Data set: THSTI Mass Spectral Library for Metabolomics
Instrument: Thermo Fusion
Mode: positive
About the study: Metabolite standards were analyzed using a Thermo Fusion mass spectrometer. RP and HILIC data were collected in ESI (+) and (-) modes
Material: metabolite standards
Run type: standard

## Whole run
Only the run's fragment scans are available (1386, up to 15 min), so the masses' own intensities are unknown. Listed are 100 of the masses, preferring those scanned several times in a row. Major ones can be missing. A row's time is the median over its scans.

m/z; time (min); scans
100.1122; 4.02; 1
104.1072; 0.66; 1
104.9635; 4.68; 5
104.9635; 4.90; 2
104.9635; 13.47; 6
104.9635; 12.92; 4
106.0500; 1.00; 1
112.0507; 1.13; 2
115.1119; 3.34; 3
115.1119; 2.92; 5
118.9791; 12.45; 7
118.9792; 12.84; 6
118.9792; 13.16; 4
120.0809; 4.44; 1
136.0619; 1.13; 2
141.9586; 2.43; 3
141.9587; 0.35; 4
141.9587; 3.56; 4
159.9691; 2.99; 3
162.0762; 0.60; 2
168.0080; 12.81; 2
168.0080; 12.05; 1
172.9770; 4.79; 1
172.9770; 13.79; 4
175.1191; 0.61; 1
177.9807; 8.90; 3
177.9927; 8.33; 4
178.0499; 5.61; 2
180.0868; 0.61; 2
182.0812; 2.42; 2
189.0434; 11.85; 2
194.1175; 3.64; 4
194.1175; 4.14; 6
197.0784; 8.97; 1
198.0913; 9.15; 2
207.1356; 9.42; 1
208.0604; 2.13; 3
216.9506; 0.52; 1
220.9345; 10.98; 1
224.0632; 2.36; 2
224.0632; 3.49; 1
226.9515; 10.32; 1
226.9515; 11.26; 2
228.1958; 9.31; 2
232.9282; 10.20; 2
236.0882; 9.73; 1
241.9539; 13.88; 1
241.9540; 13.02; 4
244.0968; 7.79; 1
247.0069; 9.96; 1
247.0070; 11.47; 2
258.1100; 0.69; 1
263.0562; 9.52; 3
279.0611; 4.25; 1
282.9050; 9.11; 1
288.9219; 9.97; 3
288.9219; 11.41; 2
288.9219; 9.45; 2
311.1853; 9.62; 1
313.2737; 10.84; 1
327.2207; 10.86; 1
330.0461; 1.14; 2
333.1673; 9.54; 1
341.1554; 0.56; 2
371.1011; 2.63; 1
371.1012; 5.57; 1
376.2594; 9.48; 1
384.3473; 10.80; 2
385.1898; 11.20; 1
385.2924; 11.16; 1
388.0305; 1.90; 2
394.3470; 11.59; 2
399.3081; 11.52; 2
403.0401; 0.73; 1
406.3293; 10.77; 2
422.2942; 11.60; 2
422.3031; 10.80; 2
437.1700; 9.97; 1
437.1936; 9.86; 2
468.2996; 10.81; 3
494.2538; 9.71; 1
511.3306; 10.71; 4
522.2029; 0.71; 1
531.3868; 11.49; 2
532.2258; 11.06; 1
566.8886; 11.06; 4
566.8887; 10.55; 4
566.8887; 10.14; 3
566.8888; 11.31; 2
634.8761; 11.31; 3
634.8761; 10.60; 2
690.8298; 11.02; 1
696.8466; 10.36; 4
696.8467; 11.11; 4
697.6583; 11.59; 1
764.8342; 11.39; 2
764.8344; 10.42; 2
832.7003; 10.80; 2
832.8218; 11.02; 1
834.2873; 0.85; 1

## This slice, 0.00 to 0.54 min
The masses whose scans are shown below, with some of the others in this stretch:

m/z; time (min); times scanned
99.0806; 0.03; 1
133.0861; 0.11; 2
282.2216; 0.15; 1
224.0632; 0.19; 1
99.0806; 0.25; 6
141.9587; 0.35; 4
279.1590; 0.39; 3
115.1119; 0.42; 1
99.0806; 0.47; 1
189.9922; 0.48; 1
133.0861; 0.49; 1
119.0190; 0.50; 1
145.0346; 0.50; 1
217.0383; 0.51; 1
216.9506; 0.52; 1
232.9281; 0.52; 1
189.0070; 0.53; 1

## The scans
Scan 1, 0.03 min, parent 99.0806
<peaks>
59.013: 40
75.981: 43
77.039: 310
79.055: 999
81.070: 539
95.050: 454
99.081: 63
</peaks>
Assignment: C6H11O+; most likely C6H10O as [M+H]+. No structure assigned.

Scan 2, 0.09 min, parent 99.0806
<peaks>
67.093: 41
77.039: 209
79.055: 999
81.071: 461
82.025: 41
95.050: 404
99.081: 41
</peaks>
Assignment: C6H11O+; most likely C6H10O as [M+H]+. No structure assigned.

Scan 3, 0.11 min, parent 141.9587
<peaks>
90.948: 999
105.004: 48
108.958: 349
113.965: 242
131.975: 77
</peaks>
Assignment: Likely inorganic or metal-containing ion.

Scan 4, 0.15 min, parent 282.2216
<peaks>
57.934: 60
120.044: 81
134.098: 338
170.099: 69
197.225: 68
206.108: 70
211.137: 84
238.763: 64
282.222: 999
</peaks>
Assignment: [M+H]+ of C20H27N, probably DBDPA, CC(C)(C)c1ccc(Nc2ccc(C(C)(C)C)cc2)cc1.
Fragment ions:
- 282.222 C20H28N+ precursor
- 211.137 C15H17N+•
- 134.098 C9H12N+
Possible structures for C20H27N [M+H]+ (probability):
- DBDPA, CC(C)(C)c1ccc(Nc2ccc(C(C)(C)C)cc2)cc1, p=72%
- N-phenyl-4-(2,4,4-trimethylpentan-2-yl)aniline, CC(C)(C)CC(C)(C)c1ccc(Nc2ccccc2)cc1, p=8%
- something else, p=20%

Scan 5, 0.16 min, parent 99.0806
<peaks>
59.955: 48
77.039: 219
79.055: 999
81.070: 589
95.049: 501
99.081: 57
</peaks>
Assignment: C6H11O+; most likely C6H10O as [M+H]+. No structure assigned.

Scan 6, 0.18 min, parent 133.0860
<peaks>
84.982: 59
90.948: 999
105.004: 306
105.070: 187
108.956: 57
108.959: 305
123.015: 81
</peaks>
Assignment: Tentative composition C6H13O3+. Some main peaks are unassigned, so the spectrum may be mixed.

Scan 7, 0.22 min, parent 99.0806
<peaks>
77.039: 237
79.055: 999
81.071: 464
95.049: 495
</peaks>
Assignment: C6H11O+; most likely C6H10O as [M+H]+. No structure assigned.

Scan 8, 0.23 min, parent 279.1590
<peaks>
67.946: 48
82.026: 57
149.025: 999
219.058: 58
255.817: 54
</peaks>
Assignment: C16H23O4+; most likely C16H22O4 as [M+H]+. No structure assigned.
Fragment ions:
- 149.025 C8H5O3+
Possible structures for C16H22O4 [M+H]+ (probability):
- Dibutyl phthalate, CCCCOC(=O)c1ccccc1C(=O)OCCCC, p=27%
- Diisobutyl phthalate, CC(C)COC(=O)c1ccccc1C(=O)OCC(C)C, p=9%
- Octyl hydrogen phthalate, CCCCCCCCOC(=O)c1ccccc1C(=O)O, p=7%
- 2-Methyl butyl propyl phthalate, CCCOC(=O)c1ccccc1C(=O)OCC(C)CC, p=3%
- something else, p=54%

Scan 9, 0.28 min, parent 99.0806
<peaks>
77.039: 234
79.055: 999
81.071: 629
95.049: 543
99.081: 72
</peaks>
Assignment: C6H11O+; most likely C6H10O as [M+H]+. No structure assigned.

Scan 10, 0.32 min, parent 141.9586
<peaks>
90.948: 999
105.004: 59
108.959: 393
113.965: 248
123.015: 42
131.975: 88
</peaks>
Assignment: Likely inorganic or metal-containing ion.

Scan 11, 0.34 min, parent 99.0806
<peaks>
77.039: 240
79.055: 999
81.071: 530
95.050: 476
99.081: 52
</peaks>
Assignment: C6H11O+; most likely C6H10O as [M+H]+. No structure assigned.

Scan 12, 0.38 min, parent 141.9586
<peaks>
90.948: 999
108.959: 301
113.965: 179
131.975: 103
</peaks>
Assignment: Likely inorganic or metal-containing ion.

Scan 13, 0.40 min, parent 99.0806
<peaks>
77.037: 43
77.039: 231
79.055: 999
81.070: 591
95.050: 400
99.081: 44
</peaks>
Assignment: C6H11O+; most likely C6H10O as [M+H]+. No structure assigned.

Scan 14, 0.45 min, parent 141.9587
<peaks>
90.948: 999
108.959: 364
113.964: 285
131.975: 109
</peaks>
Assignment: Likely inorganic or metal-containing ion.

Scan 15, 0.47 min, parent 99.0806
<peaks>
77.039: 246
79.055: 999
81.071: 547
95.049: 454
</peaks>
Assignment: C6H11O+; most likely C6H10O as [M+H]+. No structure assigned.

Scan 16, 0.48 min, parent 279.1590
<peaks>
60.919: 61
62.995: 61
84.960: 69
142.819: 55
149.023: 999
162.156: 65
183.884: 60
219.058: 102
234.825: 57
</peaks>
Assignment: C16H23O4+; most likely C16H22O4 as [M+H]+. No structure assigned.
Fragment ions:
- 149.023 C8H5O3+

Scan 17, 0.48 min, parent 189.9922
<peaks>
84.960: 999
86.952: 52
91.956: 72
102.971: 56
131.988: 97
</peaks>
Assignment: Likely inorganic or metal-containing ion. A better scan would help confirm this.

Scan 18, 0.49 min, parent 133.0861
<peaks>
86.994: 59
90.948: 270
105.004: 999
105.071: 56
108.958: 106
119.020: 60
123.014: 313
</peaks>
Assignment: Tentative composition C6H13O3+. Some main peaks are unassigned, so the spectrum may be mixed.

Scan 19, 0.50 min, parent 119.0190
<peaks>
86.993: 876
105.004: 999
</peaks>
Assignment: Likely magnesium adduct ion: MgC2H7O4+. A better scan would help confirm this.

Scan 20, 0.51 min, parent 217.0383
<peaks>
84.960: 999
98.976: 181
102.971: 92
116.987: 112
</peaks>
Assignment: Likely inorganic or metal-containing ion.

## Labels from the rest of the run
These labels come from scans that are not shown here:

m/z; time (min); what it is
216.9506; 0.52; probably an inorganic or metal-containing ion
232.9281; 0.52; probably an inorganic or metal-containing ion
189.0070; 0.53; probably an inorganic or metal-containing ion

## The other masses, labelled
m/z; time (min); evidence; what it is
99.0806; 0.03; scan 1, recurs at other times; probably C6H10O [M+H]+ (perhaps background, or a peak's tail)
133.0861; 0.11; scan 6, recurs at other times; tentatively C6H13O3+ (the spectrum may be mixed) (perhaps background, or a peak's tail)
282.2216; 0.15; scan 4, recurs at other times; likely DBDPA, C20H27N [M+H]+, usually a lab contaminant (perhaps background, or a peak's tail)
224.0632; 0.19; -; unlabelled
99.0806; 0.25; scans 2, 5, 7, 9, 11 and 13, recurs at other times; probably C6H10O [M+H]+ (perhaps background, or a peak's tail)
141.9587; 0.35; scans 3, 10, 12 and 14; probably an inorganic or metal-containing ion
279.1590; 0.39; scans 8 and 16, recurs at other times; probably C16H22O4 [M+H]+ (perhaps background, or a peak's tail)
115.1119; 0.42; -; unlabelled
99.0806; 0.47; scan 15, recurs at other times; probably C6H10O [M+H]+ (perhaps background, or a peak's tail)
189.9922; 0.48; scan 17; probably an inorganic or metal-containing ion
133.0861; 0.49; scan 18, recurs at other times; tentatively C6H13O3+ (the spectrum may be mixed) (perhaps background, or a peak's tail)
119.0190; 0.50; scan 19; probably a magnesium adduct ion
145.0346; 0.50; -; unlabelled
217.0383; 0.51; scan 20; probably an inorganic or metal-containing ion